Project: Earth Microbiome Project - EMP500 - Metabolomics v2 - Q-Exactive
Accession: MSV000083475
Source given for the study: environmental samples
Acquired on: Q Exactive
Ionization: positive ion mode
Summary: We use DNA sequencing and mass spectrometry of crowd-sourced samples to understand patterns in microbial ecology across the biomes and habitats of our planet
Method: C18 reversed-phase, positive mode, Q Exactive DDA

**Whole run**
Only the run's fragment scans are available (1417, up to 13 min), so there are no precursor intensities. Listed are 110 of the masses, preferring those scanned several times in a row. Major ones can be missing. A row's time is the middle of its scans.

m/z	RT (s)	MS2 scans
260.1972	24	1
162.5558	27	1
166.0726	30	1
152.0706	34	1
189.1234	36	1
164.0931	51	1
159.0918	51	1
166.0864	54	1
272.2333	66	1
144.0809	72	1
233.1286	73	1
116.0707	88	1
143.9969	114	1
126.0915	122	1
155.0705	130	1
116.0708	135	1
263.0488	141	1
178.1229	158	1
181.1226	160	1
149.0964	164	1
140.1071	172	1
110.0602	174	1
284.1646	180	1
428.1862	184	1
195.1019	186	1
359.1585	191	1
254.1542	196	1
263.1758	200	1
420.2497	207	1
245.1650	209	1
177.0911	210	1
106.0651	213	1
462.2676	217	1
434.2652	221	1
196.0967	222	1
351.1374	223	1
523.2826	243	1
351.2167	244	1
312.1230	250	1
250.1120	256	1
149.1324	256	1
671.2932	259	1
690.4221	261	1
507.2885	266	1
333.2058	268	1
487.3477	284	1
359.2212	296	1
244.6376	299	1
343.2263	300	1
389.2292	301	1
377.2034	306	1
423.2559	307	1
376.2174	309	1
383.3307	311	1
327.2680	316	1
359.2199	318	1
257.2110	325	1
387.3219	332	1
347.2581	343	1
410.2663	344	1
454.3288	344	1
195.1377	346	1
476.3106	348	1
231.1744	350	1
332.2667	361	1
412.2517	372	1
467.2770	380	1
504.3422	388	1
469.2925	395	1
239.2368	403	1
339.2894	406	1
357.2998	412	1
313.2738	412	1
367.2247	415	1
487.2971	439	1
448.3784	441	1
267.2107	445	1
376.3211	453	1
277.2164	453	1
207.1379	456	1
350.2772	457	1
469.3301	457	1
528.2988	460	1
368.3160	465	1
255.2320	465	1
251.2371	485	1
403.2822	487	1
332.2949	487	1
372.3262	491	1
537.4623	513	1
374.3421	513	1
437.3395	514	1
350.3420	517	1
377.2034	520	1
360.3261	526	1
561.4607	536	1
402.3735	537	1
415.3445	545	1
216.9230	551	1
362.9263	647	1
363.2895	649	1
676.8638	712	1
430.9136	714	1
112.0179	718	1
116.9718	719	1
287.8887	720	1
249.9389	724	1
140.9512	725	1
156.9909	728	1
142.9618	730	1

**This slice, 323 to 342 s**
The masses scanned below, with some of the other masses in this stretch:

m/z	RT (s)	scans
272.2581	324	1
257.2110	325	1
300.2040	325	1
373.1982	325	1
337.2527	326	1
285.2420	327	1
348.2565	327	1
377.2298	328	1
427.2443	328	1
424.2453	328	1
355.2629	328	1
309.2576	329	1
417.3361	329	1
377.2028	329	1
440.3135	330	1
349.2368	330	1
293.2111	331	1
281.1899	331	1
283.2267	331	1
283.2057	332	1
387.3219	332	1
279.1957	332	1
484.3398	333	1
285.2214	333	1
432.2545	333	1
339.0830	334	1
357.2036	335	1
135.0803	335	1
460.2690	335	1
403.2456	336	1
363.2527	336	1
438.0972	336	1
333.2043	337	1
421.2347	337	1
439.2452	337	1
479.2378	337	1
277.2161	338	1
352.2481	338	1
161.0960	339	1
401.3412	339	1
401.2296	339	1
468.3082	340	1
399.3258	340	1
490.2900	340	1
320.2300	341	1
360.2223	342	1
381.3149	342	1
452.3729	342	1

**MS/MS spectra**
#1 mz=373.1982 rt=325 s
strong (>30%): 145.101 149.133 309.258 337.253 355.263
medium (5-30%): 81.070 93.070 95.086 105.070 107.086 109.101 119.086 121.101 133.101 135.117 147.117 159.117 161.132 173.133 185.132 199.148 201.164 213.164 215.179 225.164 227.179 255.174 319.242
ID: C20H30NaO5+; most likely C20H30O5 as [M+Na]+. No structure assigned. A better scan would help confirm this.
Peaks:
81.070 C6H9+
93.070 C7H9+
95.086 C7H11+
105.070 C8H9+
107.086 C8H11+
109.101 C8H13+
119.086 C9H11+
121.101 C9H13+
133.101 C10H13+
135.117 C10H15+
145.101 C11H13+
147.117 C11H15+
149.133 C11H17+
159.117 C12H15+
161.132 C12H17+
173.133 C13H17+
185.132 C14H17+
199.148 C15H19+
201.164 C15H21+
213.164 C16H21+
215.179 C16H23+
225.164 C17H21+
227.179 C17H23+
255.174 C18H23O+

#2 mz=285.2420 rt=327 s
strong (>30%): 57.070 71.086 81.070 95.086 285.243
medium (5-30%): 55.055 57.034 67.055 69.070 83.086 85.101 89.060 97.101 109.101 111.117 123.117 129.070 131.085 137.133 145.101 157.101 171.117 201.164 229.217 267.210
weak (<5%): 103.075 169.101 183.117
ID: The ion is C17H33O3+.
Peaks:
55.055 C4H7+
57.034 C3H5O+
57.070 C4H9+
67.055 C5H7+
69.070 C5H9+
71.086 C5H11+
81.070 C6H9+
83.086 C6H11+
85.101 C6H13+
95.086 C7H11+
97.101 C7H13+
103.075 C5H11O2+
109.101 C8H13+
111.117 C8H15+
123.117 C9H15+
131.085 C10H11+
137.133 C10H17+
145.101 C11H13+
201.164 C15H21+
229.217 C14H29O2+ (C3H4O lost)
285.243 C17H33O3+ precursor

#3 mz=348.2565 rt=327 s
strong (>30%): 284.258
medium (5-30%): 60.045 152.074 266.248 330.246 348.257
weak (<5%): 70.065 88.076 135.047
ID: C18H38NO3S+; most likely C18H37NO3S as [M+H]+. No structure assigned.
Peaks:
60.045 C2H6NO+
70.065 C4H8N+
135.047 C5H11O2S+
152.074 C5H14NO2S+
266.248 C17H32NO+
284.258 C17H34NO2+ (CH4OS lost)
330.246 C18H36NO2S+ (H2O lost)
348.257 C18H38NO3S+ precursor

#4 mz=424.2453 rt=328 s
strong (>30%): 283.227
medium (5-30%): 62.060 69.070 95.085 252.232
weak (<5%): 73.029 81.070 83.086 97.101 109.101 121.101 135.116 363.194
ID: lysophosphatidylethanolamine; LPE 14:1; C19H38NO7P; [M+H]+.
Peaks:
62.060 C2H8NO+
69.070 C5H9+
81.070 C6H9+
95.085 C7H11+
252.232 C16H30NO+
283.227 C17H31O3+

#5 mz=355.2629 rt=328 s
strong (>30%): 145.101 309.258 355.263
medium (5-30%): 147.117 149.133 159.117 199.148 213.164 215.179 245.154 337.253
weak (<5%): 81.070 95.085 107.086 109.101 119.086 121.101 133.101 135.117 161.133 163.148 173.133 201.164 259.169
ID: The ion is C24H35O2+. Likely class: Steroids and steroid derivatives.
Peaks:
81.070 C6H9+
95.085 C7H11+
107.086 C8H11+
109.101 C8H13+
121.101 C9H13+
145.101 C11H13+
147.117 C11H15+
149.133 C11H17+
159.117 C12H15+
161.133 C12H17+
163.148 C12H19+
199.148 C15H19+
201.164 C15H21+
213.164 C16H21+
215.179 C16H23+
245.154 C16H21O2+
309.258 C23H33+ (CH2O2 lost)
337.253 C24H33O+ (H2O lost)
355.263 C24H35O2+ precursor

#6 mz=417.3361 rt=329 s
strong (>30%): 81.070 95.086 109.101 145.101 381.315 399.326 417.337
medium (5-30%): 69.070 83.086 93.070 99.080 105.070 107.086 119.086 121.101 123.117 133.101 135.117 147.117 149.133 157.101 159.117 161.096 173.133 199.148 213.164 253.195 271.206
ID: The ion is C27H45O3+.
Peaks:
69.070 C5H9+
81.070 C6H9+
83.086 C6H11+
93.070 C7H9+
95.086 C7H11+
99.080 C6H11O+
105.070 C8H9+
107.086 C8H11+
109.101 C8H13+
119.086 C9H11+
121.101 C9H13+
123.117 C9H15+
133.101 C10H13+
135.117 C10H15+
145.101 C11H13+
147.117 C11H15+
149.133 C11H17+
157.101 C12H13+
159.117 C12H15+
161.096 C11H13O+
173.133 C13H17+
199.148 C15H19+
213.164 C16H21+
271.206 C19H27O+
381.315 C27H41O+ (2 H2O lost)
399.326 C27H43O2+ (H2O lost)
417.337 C27H45O3+ precursor

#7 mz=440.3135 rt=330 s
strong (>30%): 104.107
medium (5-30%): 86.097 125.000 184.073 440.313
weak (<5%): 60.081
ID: C21H47NO6P+; most likely C21H46NO6P as [M+H]+. No structure assigned.
Peaks:
60.081 C3H10N+
86.097 C5H12N+
104.107 C5H14NO+
125.000 C2H6O4P+
184.073 C5H15NO4P+
440.313 C21H47NO6P+ precursor

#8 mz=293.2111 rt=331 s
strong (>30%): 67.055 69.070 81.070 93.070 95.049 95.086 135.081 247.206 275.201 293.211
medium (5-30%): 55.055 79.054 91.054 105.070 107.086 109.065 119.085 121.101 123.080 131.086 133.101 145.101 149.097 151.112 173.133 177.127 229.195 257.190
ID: The ion is C18H29O3+.
Peaks:
55.055 C4H7+
67.055 C5H7+
69.070 C5H9+
79.054 C6H7+
81.070 C6H9+
91.054 C7H7+
93.070 C7H9+
95.049 C6H7O+
95.086 C7H11+
105.070 C8H9+
107.086 C8H11+
109.065 C7H9O+
119.085 C9H11+
121.101 C9H13+
123.080 C8H11O+
131.086 C10H11+
133.101 C10H13+
135.081 C9H11O+
145.101 C11H13+
149.097 C10H13O+
151.112 C10H15O+
173.133 C13H17+
177.127 C12H17O+
229.195 C17H25+ (CH2O2 + H2O lost)
247.206 C17H27O+ (CH2O2 lost)
257.190 C18H25O+ (2 H2O lost)
275.201 C18H27O2+ (H2O lost)
293.211 C18H29O3+ precursor

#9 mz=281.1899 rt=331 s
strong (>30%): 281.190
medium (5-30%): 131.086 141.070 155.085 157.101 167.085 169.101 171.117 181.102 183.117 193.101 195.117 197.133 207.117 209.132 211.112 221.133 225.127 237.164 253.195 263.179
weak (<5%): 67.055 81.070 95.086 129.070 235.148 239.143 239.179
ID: The ion is C20H25O+.
Peaks:
67.055 C5H7+
81.070 C6H9+
95.086 C7H11+
129.070 C10H9+
131.086 C10H11+
141.070 C11H9+
155.085 C12H11+
157.101 C12H13+
167.085 C13H11+
169.101 C13H13+
171.117 C13H15+
181.102 C14H13+
183.117 C14H15+ (C6H10O lost)
193.101 C15H13+ (C5H12O lost)
195.117 C15H15+ (C5H10O lost)
197.133 C15H17+ (C5H8O lost)
207.117 C16H15+ (C4H10O lost)
209.132 C16H17+ (C4H8O lost)
211.112 C15H15O+ (C5H10 lost)
221.133 C17H17+ (C3H8O lost)
225.127 C16H17O+ (C4H8 lost)
235.148 C18H19+ (C2H6O lost)
237.164 C18H21+ (C2H4O lost)
239.143 C17H19O+ (C3H6 lost)
239.179 C18H23+ (C2H2O lost)
253.195 C19H25+ (CO lost)
263.179 C20H23+ (H2O lost)
281.190 C20H25O+ precursor

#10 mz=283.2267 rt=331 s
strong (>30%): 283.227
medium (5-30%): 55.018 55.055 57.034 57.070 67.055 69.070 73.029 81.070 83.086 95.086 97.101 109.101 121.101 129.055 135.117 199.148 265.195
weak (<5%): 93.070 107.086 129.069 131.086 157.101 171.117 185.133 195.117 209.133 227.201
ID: The ion is C17H31O3+.
Peaks:
55.018 C3H3O+
55.055 C4H7+
57.034 C3H5O+
57.070 C4H9+
67.055 C5H7+
69.070 C5H9+
73.029 C3H5O2+
81.070 C6H9+
83.086 C6H11+
93.070 C7H9+
95.086 C7H11+
97.101 C7H13+
107.086 C8H11+
109.101 C8H13+
121.101 C9H13+
129.055 C6H9O3+
129.069 C10H9+
131.086 C10H11+
135.117 C10H15+
185.133 C14H17+
199.148 C15H19+
227.201 C14H27O2+ (C3H4O lost)
283.227 C17H31O3+ precursor

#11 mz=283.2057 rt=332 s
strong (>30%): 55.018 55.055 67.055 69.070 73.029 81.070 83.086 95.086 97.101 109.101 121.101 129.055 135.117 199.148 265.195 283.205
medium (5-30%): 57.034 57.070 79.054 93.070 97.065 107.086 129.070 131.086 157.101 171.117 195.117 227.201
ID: The ion is C20H27O+.
Peaks:
55.018 C3H3O+
55.055 C4H7+
57.034 C3H5O+
57.070 C4H9+
67.055 C5H7+
69.070 C5H9+
79.054 C6H7+
81.070 C6H9+
83.086 C6H11+
93.070 C7H9+
95.086 C7H11+
97.065 C6H9O+
97.101 C7H13+
107.086 C8H11+
109.101 C8H13+
121.101 C9H13+
129.070 C10H9+
131.086 C10H11+
135.117 C10H15+
157.101 C12H13+
171.117 C13H15+
195.117 C15H15+ (C5H12O lost)
199.148 C15H19+ (C5H8O lost)
265.195 C20H25+ (H2O lost)
283.205 C20H27O+ precursor

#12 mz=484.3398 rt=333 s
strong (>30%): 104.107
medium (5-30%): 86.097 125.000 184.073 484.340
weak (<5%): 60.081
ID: Tentative composition C23H51NO7P+.
Peaks:
86.097 C5H12N+
104.107 C5H14NO+
125.000 C2H6O4P+
184.073 C5H15NO4P+
484.340 C23H51NO7P+ precursor

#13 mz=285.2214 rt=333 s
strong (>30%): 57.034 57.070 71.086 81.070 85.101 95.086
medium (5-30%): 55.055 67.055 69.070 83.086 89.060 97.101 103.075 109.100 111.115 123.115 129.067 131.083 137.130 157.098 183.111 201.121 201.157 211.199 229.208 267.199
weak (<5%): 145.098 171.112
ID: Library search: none. Candidate ion formulas, none certain: C20H29O+ 0.80. If C20H29O+: peaks explained: 97.101 C7H13+, 95.086 C7H11+, 85.101 C6H13+, 83.086 C6H11+, 81.070 C6H9+, 71.086 C5H11+, 69.070 C5H9+, 67.055 C5H7+, 57.070 C4H9+, 57.034 C3H5O+, 55.055 C4H7+.

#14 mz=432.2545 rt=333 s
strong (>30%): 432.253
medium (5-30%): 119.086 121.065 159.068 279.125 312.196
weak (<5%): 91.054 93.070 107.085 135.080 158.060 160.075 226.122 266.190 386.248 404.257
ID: Tentative composition C28H34NO3+.
Peaks:
93.070 C7H9+
119.086 C9H11+
121.065 C8H9O+
135.080 C9H11O+
158.060 C10H8NO+
159.068 C10H9NO+•
160.075 C10H10NO+
226.122 C15H16NO+
266.190 C19H24N+
279.125 C18H17NO2+•
312.196 C20H26NO2+
386.248 C27H32NO+ (CH2O2 lost)
432.253 C28H34NO3+ precursor

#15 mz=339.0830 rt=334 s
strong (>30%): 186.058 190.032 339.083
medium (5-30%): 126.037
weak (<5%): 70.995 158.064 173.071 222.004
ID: Tentatively Pyochelin Methyl Ester, COC(=O)C1CSC(C2CSC(c3ccccc3O)=N2)N1C (C15H18N2O3S2, [M+H]+).
Candidates for C15H18N2O3S2 [M+H]+, with the chance of each:
51% Pyochelin Methyl Ester, COC(=O)C1CSC(C2CSC(c3ccccc3O)=N2)N1C
22% Thiazostatin B, CN1C(C2CSC(c3ccccc3O)=N2)SCC1(C)C(=O)O
27% other
Peaks:
70.995 C3H3S+
126.037 C6H8NS+
186.058 C8H12NO2S+
190.032 C10H8NOS+
222.004 C10H8NOS2+
339.083 C15H19N2O3S2+ precursor

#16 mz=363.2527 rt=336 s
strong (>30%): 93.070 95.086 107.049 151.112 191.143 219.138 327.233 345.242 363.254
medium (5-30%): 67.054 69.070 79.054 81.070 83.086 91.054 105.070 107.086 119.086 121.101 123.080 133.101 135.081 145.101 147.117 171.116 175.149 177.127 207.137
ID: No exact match. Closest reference: FA 18:2;O3 ([M+H-2H2O]+ 293.2111), shifted by +70.0419 (+C4H6O). That gives C22H35O4+. The link is tentative.
Peaks:
67.054 C5H7+
69.070 C5H9+
79.054 C6H7+
81.070 C6H9+
83.086 C6H11+
91.054 C7H7+
93.070 C7H9+
95.086 C7H11+
105.070 C8H9+
107.049 C7H7O+
107.086 C8H11+
119.086 C9H11+
121.101 C9H13+
123.080 C8H11O+
133.101 C10H13+
135.081 C9H11O+
145.101 C11H13+
147.117 C11H15+
151.112 C10H15O+
171.116 C13H15+
177.127 C12H17O+
191.143 C13H19O+
219.138 C14H19O2+
327.233 C22H31O2+ (2 H2O lost)
345.242 C22H33O3+ (H2O lost)
363.254 C22H35O4+ precursor

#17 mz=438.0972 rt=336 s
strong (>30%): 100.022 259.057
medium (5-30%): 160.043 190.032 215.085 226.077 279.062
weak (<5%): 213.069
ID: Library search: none. Candidate ion formulas, none certain: C18H20N3O8S+ 0.48.

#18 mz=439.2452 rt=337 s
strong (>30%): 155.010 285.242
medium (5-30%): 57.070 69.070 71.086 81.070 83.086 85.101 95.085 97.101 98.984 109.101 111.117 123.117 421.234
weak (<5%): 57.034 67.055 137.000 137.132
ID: The ion is C20H40O8P+. Likely class: Glycerophospholipids.
Peaks:
57.034 C3H5O+
57.070 C4H9+
69.070 C5H9+
71.086 C5H11+
81.070 C6H9+
83.086 C6H11+
85.101 C6H13+
95.085 C7H11+
97.101 C7H13+
98.984 H4O4P+
109.101 C8H13+
111.117 C8H15+
123.117 C9H15+
155.010 C3H8O5P+
285.242 C17H33O3+
421.234 C20H38O7P+ (H2O lost)

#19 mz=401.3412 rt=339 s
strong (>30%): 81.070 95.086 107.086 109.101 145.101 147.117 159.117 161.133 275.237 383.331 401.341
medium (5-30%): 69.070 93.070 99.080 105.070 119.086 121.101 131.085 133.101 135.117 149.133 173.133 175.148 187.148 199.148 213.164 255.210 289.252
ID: 5beta-Cholestane-3alpha,7alpha,12alpha,26-tetrol, C27H48O4, [M+H-2H2O]+, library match (level 2). SMILES C1(O)CC2C(C(O)CC3CC(O)CCC32C)C2CCC(C(C)CCCC(C)CO)C12C.
Peaks:
95.086 C7H11+
105.070 C8H9+
107.086 C8H11+
109.101 C8H13+
119.086 C9H11+
121.101 C9H13+
131.085 C10H11+
133.101 C10H13+
135.117 C10H15+
145.101 C11H13+
147.117 C11H15+
149.133 C11H17+
159.117 C12H15+
161.133 C12H17+
173.133 C13H17+
175.148 C13H19+
187.148 C14H19+
199.148 C15H19+
213.164 C16H21+
255.210 C19H27+
275.237 C19H31O+
289.252 C20H33O+
383.331 C27H43O+ (H2O lost)
401.341 C27H45O2+ precursor

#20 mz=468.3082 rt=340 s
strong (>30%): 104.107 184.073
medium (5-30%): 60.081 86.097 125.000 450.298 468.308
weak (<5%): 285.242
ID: LPC 14:0, C22H46NO7P, [M+H]+; lysophosphatidylcholine by its class-specific fragments.
Peaks:
60.081 C3H10N+
86.097 C5H12N+
104.107 C5H14NO+
125.000 C2H6O4P+
184.073 C5H15NO4P+
450.298 C22H45NO6P+ (H2O lost)
468.308 C22H47NO7P+ precursor

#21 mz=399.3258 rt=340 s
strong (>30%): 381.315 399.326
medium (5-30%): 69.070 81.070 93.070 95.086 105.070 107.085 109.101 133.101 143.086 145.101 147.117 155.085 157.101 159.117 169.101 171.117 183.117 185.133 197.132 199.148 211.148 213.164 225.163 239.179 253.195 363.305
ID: The ion is C27H43O2+.
Peaks:
69.070 C5H9+
81.070 C6H9+
93.070 C7H9+
95.086 C7H11+
105.070 C8H9+
107.085 C8H11+
109.101 C8H13+
133.101 C10H13+
143.086 C11H11+
145.101 C11H13+
147.117 C11H15+
155.085 C12H11+
157.101 C12H13+
159.117 C12H15+
169.101 C13H13+
171.117 C13H15+
183.117 C14H15+
185.133 C14H17+
197.132 C15H17+
199.148 C15H19+
211.148 C16H19+
213.164 C16H21+
225.163 C17H21+
239.179 C18H23+
253.195 C19H25+
363.305 C27H39+ (2 H2O lost)
381.315 C27H41O+ (H2O lost)
399.326 C27H43O2+ precursor

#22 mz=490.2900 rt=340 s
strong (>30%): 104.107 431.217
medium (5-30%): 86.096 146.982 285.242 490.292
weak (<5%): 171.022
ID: Elutes with scan 20, and the two masses fit one molecule, C22H46NO7P, as [M+H]+ there and [M+Na]+ here. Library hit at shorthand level: LPC 14:0 | C22H46NO7P | [M+Na]+.
Peaks:
86.096 C5H12N+
104.107 C5H14NO+
146.982 C2H5NaO4P+
285.242 C17H33O3+
431.217 C19H37NaO7P+ (C3H9N lost)
490.292 C22H46NNaO7P+ precursor

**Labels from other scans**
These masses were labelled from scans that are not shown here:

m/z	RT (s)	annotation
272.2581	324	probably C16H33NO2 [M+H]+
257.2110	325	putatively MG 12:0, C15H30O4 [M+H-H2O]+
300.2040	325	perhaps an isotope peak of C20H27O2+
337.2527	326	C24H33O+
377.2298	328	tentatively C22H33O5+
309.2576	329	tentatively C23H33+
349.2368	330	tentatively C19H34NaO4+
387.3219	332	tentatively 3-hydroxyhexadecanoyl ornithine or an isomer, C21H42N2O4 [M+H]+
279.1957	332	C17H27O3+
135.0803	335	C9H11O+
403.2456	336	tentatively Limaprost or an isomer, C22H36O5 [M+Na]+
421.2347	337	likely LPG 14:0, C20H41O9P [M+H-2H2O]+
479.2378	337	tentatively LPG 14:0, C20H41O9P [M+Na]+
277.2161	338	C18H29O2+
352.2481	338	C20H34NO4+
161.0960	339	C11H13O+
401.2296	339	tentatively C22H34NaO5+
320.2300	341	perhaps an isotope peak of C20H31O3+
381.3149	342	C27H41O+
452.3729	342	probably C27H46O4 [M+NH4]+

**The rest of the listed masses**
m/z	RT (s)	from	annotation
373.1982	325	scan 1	probably C20H30O5 [M+Na]+
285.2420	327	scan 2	C17H33O3+
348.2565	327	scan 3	probably C18H37NO3S [M+H]+
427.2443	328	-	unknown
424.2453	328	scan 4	LPE 14:1, C19H38NO7P [M+H]+
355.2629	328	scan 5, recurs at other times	C24H35O2+ (perhaps background, or a peak's tail)
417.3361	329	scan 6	C27H45O3+
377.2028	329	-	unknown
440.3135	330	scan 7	probably C21H46NO6P [M+H]+
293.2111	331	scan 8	C18H29O3+
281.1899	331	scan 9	C20H25O+
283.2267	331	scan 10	C17H31O3+
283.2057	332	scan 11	C20H27O+
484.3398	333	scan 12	tentatively C23H51NO7P+
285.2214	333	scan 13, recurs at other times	unknown (perhaps background, or a peak's tail)
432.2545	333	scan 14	tentatively C28H34NO3+
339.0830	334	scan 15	tentatively Pyochelin Methyl Ester, C15H18N2O3S2 [M+H]+
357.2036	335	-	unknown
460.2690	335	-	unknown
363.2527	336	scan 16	C22H35O4+
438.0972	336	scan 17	unknown
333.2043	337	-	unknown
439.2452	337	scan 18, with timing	probably [M+H-H2O]+ of the molecule that gives 421.2347 (likely LPG 14:0)
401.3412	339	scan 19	putatively 5beta-Cholestane-3alpha,7alpha,12alpha,26-tetrol, C27H48O4 [M+H-2H2O]+
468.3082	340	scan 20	LPC 14:0, C22H46NO7P [M+H]+
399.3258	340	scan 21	C27H43O2+
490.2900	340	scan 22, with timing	probably [M+Na]+ of the molecule that gives 468.3082 (LPC 14:0)
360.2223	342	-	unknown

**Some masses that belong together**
- At 337 s, 2 masses probably come from one molecule, likely LPG 14:0 (C20H41O9P): 421.2347 [M+H-2H2O]+ and 439.2452 [M+H-H2O]+.
- At 340 s, 2 masses probably come from one molecule, LPC 14:0 (C22H46NO7P): 468.3082 [M+H]+ and 490.2900 [M+Na]+.